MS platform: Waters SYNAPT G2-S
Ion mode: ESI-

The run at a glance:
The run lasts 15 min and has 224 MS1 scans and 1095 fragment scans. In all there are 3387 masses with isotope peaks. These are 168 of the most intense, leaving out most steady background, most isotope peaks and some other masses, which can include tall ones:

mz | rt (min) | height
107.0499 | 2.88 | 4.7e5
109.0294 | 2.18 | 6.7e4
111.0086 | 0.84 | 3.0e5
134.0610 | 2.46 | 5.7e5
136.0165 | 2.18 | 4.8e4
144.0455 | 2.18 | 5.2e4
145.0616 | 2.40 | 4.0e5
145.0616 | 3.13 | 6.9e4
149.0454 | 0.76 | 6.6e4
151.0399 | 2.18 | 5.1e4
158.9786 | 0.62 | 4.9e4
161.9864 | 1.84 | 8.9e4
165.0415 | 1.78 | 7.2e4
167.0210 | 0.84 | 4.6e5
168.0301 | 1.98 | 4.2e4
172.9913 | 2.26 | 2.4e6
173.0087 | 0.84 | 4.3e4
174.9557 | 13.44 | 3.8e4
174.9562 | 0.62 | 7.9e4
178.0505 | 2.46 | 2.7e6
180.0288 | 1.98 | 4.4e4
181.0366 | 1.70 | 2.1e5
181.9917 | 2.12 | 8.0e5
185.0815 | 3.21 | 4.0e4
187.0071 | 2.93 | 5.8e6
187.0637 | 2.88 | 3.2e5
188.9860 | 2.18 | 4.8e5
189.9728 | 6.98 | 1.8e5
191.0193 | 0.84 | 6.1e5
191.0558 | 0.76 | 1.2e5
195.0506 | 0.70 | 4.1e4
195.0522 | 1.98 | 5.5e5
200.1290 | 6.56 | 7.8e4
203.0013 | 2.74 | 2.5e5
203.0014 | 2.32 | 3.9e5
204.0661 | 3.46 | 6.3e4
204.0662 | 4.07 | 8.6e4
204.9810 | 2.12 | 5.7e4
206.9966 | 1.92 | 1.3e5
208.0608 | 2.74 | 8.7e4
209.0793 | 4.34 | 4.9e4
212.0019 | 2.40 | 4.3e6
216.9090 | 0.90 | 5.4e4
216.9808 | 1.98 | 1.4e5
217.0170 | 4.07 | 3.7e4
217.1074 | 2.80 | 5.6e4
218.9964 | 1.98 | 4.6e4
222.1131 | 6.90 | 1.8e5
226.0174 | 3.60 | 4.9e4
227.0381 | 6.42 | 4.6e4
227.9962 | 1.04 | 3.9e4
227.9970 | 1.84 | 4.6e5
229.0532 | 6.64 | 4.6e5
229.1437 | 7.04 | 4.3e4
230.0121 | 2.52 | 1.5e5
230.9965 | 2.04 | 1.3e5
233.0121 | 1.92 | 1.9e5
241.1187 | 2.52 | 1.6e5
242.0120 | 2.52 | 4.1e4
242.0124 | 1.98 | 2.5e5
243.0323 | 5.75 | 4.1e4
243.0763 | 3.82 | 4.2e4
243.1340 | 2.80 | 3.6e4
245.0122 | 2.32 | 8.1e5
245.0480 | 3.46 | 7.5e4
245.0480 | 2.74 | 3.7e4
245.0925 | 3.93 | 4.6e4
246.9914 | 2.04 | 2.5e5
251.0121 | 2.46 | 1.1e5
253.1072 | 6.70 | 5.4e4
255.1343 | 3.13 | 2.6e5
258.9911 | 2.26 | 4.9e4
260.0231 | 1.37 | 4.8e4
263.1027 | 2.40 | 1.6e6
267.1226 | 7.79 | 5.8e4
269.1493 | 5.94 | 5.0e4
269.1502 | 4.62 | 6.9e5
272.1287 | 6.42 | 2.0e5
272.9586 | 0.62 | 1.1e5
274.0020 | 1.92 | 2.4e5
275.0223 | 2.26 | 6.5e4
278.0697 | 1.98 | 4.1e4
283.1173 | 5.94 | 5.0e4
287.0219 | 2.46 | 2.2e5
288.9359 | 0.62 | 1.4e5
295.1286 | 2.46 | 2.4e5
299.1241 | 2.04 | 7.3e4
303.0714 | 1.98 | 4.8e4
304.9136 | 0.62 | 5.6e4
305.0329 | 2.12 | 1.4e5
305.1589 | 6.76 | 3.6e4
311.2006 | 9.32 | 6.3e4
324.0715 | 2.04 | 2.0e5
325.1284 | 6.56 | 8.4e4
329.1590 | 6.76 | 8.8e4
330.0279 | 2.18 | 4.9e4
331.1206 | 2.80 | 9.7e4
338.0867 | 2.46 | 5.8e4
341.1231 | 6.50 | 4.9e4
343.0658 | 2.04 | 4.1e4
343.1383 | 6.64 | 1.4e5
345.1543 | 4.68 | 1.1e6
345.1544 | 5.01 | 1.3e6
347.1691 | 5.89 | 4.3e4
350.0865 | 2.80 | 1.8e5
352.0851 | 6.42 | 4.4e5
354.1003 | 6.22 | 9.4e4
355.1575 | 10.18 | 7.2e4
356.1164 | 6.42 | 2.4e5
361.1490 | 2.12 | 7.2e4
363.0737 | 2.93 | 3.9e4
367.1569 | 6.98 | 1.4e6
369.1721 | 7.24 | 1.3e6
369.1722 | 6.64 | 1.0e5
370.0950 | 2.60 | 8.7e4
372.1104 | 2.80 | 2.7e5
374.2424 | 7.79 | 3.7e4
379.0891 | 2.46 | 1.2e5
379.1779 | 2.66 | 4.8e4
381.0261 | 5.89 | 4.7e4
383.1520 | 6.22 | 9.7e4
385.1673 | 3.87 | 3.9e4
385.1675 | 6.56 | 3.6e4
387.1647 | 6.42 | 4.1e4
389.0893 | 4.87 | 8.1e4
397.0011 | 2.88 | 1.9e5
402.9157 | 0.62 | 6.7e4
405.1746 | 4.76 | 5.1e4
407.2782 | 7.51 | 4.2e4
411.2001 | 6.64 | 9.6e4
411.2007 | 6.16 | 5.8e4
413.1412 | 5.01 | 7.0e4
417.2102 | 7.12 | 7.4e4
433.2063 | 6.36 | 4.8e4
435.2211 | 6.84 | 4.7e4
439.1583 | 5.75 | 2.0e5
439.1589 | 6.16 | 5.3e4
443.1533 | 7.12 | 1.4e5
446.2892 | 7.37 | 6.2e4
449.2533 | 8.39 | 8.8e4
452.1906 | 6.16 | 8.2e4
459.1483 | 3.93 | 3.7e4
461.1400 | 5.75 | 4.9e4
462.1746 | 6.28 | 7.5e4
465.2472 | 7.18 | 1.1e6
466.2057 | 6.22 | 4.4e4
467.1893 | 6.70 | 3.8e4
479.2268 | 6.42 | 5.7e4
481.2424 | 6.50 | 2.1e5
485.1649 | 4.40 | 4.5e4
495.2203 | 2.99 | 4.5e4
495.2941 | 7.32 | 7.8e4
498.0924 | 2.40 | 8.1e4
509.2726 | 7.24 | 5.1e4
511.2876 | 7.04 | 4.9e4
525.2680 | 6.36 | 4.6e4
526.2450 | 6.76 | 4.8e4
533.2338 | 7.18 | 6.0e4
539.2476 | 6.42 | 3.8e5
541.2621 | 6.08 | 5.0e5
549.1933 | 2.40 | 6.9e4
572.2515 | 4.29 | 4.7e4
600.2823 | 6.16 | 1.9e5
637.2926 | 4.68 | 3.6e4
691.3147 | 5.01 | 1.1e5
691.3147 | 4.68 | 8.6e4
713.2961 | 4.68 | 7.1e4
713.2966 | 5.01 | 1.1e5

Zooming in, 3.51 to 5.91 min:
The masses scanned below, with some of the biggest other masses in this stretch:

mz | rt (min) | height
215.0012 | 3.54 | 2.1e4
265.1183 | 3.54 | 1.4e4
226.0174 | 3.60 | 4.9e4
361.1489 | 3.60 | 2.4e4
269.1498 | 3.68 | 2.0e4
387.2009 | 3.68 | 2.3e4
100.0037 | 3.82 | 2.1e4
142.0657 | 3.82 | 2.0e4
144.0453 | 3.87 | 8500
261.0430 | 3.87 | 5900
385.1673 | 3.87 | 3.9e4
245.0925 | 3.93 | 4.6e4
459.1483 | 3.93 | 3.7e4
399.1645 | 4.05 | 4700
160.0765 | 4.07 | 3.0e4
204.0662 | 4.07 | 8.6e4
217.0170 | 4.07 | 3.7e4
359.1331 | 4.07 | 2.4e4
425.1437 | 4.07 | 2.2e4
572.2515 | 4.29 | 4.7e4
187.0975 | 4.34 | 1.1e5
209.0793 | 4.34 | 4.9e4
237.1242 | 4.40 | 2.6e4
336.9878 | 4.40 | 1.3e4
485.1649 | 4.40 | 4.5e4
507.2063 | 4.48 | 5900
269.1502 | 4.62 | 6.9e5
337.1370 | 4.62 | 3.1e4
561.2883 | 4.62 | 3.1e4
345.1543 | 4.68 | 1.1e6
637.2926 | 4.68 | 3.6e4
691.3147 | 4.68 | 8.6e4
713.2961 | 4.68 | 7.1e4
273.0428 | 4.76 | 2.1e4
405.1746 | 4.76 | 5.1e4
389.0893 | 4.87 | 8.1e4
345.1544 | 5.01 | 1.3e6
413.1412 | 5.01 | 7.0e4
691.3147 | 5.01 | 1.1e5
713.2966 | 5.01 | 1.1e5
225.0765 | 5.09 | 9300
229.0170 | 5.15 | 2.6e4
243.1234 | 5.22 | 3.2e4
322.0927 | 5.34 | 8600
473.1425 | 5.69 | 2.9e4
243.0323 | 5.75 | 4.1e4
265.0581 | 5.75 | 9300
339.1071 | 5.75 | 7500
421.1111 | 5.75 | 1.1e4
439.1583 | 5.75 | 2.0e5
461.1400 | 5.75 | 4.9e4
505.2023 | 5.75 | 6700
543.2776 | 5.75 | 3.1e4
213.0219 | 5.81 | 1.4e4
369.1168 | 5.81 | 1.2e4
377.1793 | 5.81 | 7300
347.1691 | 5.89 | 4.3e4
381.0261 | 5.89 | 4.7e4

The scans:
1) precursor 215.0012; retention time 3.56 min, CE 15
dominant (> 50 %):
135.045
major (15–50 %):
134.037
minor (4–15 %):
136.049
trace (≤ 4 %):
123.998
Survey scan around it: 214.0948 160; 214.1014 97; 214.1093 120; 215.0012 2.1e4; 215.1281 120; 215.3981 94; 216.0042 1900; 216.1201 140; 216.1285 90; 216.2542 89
Ion C8H7O5S-, likely [M-H]- of C8H8O5S; structure open.
Possible structures for C8H8O5S [M-H]- (probability):
  (5-ethenyl-2-hydroxyphenyl)oxidanesulfonic acid, C=Cc1ccc(O)c(OS(=O)(=O)O)c1 21%
  (4-ethenyl-2-hydroxyphenyl) hydrogen sulfate, C=Cc1ccc(OS(=O)(=O)O)c(O)c1 (in silico) 5%
  other 74%
Peak formulas, by exact mass:
  135.045: C8H7O2- loss of SO3

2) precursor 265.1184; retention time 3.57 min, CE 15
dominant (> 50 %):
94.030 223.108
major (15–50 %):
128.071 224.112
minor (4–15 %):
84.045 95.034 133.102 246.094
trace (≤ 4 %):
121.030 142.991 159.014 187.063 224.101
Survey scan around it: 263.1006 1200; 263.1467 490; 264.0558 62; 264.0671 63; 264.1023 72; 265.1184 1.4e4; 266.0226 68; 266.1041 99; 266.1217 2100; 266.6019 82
Ion C13H17N2O4-, likely [M-H]- of C13H18N2O4; structure open.
Possible structures for C13H18N2O4 [M-H]- (probability):
  CC(=O)NC(CCCCn1cccc1C=O)C(=O)O (in silico) 19%
  CC(=O)NC(CCCCn1ccccc1=O)C(=O)O (in silico) 3%
  other 78%
Peak formulas, by exact mass:
  84.045: C4H6NO- loss of C9H11NO3
  94.030: C5H4NO- loss of C8H13NO3
  128.071: C6H10NO2- loss of C7H7NO2
  133.102: C10H13- loss of C3H4N2O4
  223.108: C11H15N2O3- loss of C2H2O

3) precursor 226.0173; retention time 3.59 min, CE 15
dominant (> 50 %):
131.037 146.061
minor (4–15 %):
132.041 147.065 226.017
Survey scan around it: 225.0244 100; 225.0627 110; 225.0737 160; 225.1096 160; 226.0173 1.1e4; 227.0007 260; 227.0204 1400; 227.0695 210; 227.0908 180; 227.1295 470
Tentative composition C9H8NO4S-.
Peak formulas, by exact mass:
  146.061: C9H8NO- loss of SO3
  226.017: precursor

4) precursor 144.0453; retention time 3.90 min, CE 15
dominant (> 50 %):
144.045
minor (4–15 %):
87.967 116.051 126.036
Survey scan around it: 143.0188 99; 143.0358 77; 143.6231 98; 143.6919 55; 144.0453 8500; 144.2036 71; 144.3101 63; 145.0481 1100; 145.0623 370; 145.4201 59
Ion C9H6NO-, likely [M-H]- of C9H7NO; structure open.
Possible structures for C9H7NO [M-H]- (probability):
  Indole-3-carboxaldehyde, O=Cc1c[nH]c2ccccc12 37%
  6-aminoinden-4-one, NC1=CC(=O)C2=CC=CC2=C1 4%
  2-(3-isocyanophenyl)acetaldehyde, [C-]#[N+]c1cccc(CC=O)c1 4%
  other 55%
Peak formulas, by exact mass:
  116.051: C8H6N- loss of CO
  144.045: precursor

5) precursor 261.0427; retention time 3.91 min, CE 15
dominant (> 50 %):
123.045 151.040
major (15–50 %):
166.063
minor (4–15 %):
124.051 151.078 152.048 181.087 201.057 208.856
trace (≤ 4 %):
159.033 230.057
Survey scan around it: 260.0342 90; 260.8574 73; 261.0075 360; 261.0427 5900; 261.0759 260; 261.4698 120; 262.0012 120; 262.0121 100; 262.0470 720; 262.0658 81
Tentative composition C10H13O6S-.
Possible structures for C10H14O6S [M-H]- (probability):
  (4-ethyl-2,6-dimethoxyphenyl) hydrogen sulfate, CCc1cc(OC)c(OS(=O)(=O)O)c(OC)c1 12%
  other 88%
Peak formulas, by exact mass:
  123.045: C7H7O2- loss of C3H6O4S
  151.040: C8H7O3- loss of C2H6O3S
  151.078: C9H11O2- loss of CH2O4S
  181.087: C10H13O3- loss of SO3

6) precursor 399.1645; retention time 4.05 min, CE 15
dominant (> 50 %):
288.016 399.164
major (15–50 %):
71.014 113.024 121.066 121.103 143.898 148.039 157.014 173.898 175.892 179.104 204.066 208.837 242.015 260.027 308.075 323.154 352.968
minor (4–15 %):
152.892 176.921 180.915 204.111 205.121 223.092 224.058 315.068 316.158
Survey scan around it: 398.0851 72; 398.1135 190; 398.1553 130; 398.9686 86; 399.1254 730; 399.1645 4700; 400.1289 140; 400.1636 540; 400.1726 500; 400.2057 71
No annotation.

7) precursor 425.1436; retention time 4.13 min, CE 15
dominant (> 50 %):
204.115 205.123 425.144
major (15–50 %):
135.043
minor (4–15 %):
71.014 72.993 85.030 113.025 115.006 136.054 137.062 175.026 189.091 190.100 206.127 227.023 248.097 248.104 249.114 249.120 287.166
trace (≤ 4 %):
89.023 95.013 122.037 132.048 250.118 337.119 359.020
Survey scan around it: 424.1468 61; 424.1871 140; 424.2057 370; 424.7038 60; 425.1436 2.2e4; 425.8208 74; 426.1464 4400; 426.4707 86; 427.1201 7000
Ion C20H25O10-, likely [M-H]- of C20H26O10; structure open. Class: Organooxygen compounds.
Possible structures for C20H26O10 [M-H]- (probability):
  delta-CEHC glucuronide, Cc1cc(OC2OC(C(=O)O)C(O)C(O)C2O)cc2c1OC(C)(CCC(=O)O)CC2 43%
  CC(=CCC(=O)O)CCc1cc(O)c(C)cc1OC1OC(C(=O)O)C(O)C(O)C1O (in silico) 4%
  other 53%
Peak formulas, by exact mass:
  71.014: C3H3O2-
  72.993: C2HO3-
  85.030: C4H5O2-
  113.025: C5H5O3-
  137.062: C8H9O2-
  175.026: C6H7O6-
  189.091: C12H13O2-
  205.123: C13H17O2-
  249.114: C14H17O4- loss of C6H8O6
  425.144: precursor

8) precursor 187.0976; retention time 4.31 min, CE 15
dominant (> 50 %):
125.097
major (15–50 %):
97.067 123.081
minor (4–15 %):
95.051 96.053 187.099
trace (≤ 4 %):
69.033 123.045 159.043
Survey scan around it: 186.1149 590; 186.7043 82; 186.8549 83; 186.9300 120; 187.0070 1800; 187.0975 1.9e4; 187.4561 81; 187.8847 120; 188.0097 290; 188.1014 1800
[M-H]- of Azelaic acid (C9H16O4); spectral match. O=C(O)CCCCCCCC(=O)O.
Peak formulas, by exact mass:
  95.051: C6H7O- loss of C3H8O3
  97.067: C6H9O- loss of C3H6O3
  123.081: C8H11O- loss of CH2O2 + H2O
  125.097: C8H13O- loss of CH2O3
  187.099: precursor

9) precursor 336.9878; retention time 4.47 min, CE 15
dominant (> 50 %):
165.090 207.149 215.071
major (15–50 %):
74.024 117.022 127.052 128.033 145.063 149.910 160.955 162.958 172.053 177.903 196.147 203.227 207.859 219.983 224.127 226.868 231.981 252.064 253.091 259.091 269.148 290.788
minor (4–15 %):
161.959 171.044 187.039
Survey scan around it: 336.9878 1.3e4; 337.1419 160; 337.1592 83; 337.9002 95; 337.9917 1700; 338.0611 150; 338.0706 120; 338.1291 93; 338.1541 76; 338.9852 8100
Neutral losses: C6H8O6 to 160.955.

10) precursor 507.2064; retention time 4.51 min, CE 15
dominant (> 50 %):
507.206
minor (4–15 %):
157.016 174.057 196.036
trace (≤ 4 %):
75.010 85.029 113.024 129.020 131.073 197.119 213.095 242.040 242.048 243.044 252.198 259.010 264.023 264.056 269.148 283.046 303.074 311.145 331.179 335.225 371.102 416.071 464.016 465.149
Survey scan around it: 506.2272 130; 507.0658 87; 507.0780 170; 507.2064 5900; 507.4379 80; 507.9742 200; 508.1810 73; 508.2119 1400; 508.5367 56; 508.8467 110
No confident match or formula.

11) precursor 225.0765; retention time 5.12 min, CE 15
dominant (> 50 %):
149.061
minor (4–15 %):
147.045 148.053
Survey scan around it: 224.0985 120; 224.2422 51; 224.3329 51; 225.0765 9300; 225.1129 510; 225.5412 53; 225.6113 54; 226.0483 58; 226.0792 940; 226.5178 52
Ion C11H13O5-, likely [M-H]- of C11H14O5; structure open.
Peak formulas, by exact mass:
  147.045: C9H7O2- loss of C2H6O3
  149.061: C9H9O2- loss of C2H4O3

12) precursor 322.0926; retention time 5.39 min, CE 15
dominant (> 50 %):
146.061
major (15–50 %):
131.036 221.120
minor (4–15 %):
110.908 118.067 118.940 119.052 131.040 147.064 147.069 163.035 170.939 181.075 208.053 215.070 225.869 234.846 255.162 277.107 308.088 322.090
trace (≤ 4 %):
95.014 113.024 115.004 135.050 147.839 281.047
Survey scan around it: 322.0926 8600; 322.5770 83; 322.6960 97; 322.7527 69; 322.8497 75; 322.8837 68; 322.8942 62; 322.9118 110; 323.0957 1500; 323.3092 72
Ion C15H16NO7-, likely [M-H]- of C15H17NO7; structure open. A better scan would help confirm this.
Peak formulas, by exact mass:
  118.067: C8H8N-
  131.036: C5H7O4- loss of C10H9NO3
  146.061: C9H8NO- loss of C6H8O6
  215.070: C13H11O3- loss of C2H5NO4
  322.090: precursor

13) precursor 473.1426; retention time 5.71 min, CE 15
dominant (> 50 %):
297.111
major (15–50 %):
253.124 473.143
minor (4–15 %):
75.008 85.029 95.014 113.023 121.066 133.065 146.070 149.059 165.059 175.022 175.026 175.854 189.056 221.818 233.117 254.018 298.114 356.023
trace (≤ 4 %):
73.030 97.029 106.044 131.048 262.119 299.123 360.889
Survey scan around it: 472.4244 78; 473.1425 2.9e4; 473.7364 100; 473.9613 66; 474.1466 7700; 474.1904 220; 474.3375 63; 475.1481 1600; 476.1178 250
Ion C24H25O10-, likely [M-H]- of C24H26O10; structure open.
Possible structures for C24H26O10 [M-H]- (probability):
  Enterolactone 3''-glucuronide, O=C1OCC(Cc2cccc(OC3OC(C(=O)O)C(O)C(O)C3O)c2)C1Cc1cccc(O)c1 34%
  Enterolactone 3'-glucuronide, O=C1OCC(Cc2cccc(O)c2)C1Cc1cccc(OC2OC(C(=O)O)C(O)C(O)C2O)c1 19%
  other 47%
Peak formulas, by exact mass:
  75.008: C2H3O3-
  85.029: C4H5O2-
  95.014: C5H3O2-
  113.023: C5H5O3-
  121.066: C8H9O-
  133.065: C9H9O-
  175.026: C6H7O6-
  189.056: C11H9O3-
  233.117: C14H17O3-
  253.124: C17H17O2-
  297.111: C18H17O4- loss of C6H8O6
  473.143: precursor

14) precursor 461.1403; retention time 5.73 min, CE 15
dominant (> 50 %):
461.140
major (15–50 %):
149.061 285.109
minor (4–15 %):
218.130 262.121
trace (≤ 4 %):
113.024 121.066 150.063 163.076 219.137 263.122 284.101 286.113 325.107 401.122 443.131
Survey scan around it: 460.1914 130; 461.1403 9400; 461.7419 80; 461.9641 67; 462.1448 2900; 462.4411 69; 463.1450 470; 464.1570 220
Ion C21H26NaO10-, likely [M+Na-2H]- of C21H28O10; structure open. This ion alone may not settle the call.
Peak formulas, by exact mass:
  113.024: C5H5O3-
  121.066: C8H9O-
  149.061: C9H9O2-
  163.076: C10H11O2-
  219.137: C12H20NaO2-
  285.109: C15H18NaO4- loss of C6H8O6
  461.140: precursor

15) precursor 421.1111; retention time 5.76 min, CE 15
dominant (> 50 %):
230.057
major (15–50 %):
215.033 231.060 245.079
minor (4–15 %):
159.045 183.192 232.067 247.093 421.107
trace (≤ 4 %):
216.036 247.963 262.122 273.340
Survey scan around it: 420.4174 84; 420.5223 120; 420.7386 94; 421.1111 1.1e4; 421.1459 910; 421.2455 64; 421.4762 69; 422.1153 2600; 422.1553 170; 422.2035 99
Neutral losses: C6H8O6 to 245.079.

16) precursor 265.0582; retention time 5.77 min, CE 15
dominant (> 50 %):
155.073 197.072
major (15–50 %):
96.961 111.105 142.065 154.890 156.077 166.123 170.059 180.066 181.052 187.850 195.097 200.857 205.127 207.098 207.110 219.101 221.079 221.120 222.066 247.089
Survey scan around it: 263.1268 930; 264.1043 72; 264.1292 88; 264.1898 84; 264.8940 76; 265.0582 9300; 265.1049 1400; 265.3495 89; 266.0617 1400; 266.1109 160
The ion is C13H10N2NaO3-. This ion alone may not settle the call. Much of the strong signal is not assigned to this ion.

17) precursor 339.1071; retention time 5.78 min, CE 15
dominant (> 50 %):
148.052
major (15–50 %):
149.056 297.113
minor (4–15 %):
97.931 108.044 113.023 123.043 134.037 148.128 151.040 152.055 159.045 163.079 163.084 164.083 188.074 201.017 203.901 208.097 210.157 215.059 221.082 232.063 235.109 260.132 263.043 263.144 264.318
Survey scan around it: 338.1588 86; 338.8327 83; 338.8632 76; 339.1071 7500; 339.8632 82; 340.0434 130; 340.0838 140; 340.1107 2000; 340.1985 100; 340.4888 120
Ion C16H19O8-, likely [M-H]- of C16H20O8; structure open. A better scan would help confirm this.
Possible structures for C16H20O8 [M-H]- (probability):
  isoeugenol-O-glucuronide, CC=Cc1ccc(OC2OC(C(=O)O)C(O)C(O)C2O)c(OC)c1 15%
  other 85%
Peak formulas, by exact mass:
  151.040: C8H7O3- loss of C8H12O5
  159.045: C10H7O2- loss of C6H12O6
  221.082: C12H13O4- loss of C4H6O4

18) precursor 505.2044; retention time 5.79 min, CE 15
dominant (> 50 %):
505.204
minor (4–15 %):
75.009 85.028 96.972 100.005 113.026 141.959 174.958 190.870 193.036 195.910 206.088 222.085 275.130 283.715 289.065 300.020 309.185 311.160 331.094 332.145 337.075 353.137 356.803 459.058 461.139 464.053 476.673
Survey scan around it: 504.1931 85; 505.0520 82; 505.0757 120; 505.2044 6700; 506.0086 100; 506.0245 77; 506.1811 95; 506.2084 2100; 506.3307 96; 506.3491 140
Tentative composition C26H33O10-. A better scan would help confirm this.

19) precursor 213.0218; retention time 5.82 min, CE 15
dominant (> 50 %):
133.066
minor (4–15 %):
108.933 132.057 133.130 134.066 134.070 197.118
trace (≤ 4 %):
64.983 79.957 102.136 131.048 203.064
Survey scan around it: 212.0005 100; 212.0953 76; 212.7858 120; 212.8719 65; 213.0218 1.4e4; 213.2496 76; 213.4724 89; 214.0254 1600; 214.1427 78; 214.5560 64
Ion C9H9O4S-, likely [M-H]- of C9H10O4S; structure open. Class: Organic sulfuric acids and derivatives. A better scan would help confirm this.
Possible structures for C9H10O4S [M-H]- (probability):
  (3-prop-2-enylphenyl) hydrogen sulfate, C=CCc1cccc(OS(=O)(=O)O)c1 9%
  (4-prop-1-enylphenyl) hydrogen sulfate, CC=Cc1ccc(OS(=O)(=O)O)cc1 (in silico) 3%
  other 88%
Peak formulas, by exact mass:
  133.066: C9H9O- loss of SO3

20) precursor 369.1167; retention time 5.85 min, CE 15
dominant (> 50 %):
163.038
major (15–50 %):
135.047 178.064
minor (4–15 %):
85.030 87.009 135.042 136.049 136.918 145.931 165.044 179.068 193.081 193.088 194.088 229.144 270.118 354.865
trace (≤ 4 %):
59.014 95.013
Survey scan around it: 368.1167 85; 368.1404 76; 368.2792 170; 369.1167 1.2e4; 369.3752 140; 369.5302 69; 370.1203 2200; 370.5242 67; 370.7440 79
Tentative composition C17H21O9-. A better scan would help confirm this. Much of the strong signal is not assigned to this ion.

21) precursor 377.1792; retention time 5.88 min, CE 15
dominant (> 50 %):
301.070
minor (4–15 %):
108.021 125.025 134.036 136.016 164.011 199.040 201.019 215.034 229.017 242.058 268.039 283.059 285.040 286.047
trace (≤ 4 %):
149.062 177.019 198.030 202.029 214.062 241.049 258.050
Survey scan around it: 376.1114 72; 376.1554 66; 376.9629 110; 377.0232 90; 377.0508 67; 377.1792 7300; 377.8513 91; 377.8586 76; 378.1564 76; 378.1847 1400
Tentative composition C17H29O9-. A better scan would help confirm this. Much of the strong signal is not assigned to this ion.

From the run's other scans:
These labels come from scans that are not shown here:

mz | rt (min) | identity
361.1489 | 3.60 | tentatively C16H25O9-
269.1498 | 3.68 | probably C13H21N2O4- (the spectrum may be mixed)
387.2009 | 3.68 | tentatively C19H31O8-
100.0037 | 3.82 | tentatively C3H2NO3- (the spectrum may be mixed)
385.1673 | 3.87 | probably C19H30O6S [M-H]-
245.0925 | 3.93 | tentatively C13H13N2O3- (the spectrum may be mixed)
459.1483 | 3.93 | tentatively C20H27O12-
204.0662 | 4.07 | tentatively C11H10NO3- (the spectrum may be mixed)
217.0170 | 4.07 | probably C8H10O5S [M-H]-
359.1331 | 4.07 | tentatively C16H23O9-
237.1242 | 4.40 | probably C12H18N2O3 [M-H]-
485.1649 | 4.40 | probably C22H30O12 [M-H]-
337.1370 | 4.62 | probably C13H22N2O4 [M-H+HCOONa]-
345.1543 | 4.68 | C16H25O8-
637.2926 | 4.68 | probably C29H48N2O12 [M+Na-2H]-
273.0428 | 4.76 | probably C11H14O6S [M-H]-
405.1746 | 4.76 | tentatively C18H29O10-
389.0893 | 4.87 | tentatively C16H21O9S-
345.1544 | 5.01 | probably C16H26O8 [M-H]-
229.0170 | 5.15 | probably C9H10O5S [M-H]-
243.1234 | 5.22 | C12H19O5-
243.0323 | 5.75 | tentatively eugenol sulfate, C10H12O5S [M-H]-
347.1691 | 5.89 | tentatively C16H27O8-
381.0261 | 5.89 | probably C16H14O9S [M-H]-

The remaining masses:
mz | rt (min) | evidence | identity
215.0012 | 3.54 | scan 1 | probably C8H8O5S [M-H]-
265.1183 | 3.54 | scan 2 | probably C13H18N2O4 [M-H]-
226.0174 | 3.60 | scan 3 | tentatively C9H8NO4S-
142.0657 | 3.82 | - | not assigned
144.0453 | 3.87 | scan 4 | probably C9H7NO [M-H]-
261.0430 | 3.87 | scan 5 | tentatively C10H13O6S-
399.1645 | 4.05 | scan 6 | not assigned
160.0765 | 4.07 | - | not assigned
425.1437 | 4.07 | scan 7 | probably C20H26O10 [M-H]-
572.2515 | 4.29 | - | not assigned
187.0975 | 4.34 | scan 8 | putatively Azelaic acid, C9H16O4 [M-H]-
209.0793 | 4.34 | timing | probably [M+Na-2H]- of the molecule that gives 187.0975 (putatively Azelaic acid)
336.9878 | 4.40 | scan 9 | not assigned
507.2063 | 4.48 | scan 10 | not assigned
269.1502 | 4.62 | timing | probably [M-H]- of the molecule that gives 337.1370 (C13H22N2O4)
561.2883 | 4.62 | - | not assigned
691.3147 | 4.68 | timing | probably [2M-H]- of the molecule that gives 345.1543 (C16H26O8)
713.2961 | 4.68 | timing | probably [2M+Na-2H]- of the molecule that gives 345.1543 (C16H26O8)
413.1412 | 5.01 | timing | probably [M-H+HCOONa]- of the molecule that gives 345.1544 (C16H26O8)
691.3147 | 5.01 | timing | probably [2M-H]- of the molecule that gives 345.1544 (C16H26O8)
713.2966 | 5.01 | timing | probably [2M+Na-2H]- of the molecule that gives 345.1544 (C16H26O8)
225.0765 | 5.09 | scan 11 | probably C11H14O5 [M-H]-
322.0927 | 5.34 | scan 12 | probably C15H17NO7 [M-H]-
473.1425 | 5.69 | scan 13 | probably C24H26O10 [M-H]-
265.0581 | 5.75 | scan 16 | probably C13H10N2NaO3- (the spectrum may be mixed)
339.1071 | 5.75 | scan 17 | probably C16H20O8 [M-H]-
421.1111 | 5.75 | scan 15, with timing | probably [M-H+CH3COONa]- of the molecule that gives 339.1071 (C16H20O8)
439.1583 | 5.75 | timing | probably [M-H]- of the molecule that gives 461.1400 (C21H28O10)
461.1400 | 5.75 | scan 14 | probably C21H28O10 [M+Na-2H]-
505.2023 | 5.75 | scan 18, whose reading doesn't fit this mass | not assigned
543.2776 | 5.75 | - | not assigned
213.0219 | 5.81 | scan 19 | probably C9H10O4S [M-H]-
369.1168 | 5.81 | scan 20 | tentatively C17H21O9- (the spectrum may be mixed)
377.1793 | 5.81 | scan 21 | tentatively C17H29O9- (the spectrum may be mixed)

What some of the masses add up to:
- At 4.34 min, 2 masses probably come from one molecule, putatively Azelaic acid (C9H16O4): 187.0975 [M-H]- and 209.0793 [M+Na-2H]-.
- At 4.62 min, 2 masses probably come from one molecule, C13H22N2O4: 337.1370 [M-H+HCOONa]- and 269.1502 [M-H]-.
- At 4.68 min, 3 masses probably come from one molecule, C16H26O8: 345.1543 [M-H]-, 691.3147 [2M-H]- and 713.2961 [2M+Na-2H]-.
- At 5.01 min, 4 masses probably come from one molecule, C16H26O8: 345.1544 [M-H]-, 413.1412 [M-H+HCOONa]-, 691.3147 [2M-H]- and 713.2966 [2M+Na-2H]-.
- At 5.75 min, 2 masses probably come from one molecule, C21H28O10: 461.1400 [M+Na-2H]- and 439.1583 [M-H]-.
- At 5.75 min, 2 masses probably come from one molecule, C16H20O8: 339.1071 [M-H]- and 421.1111 [M-H+CH3COONa]-.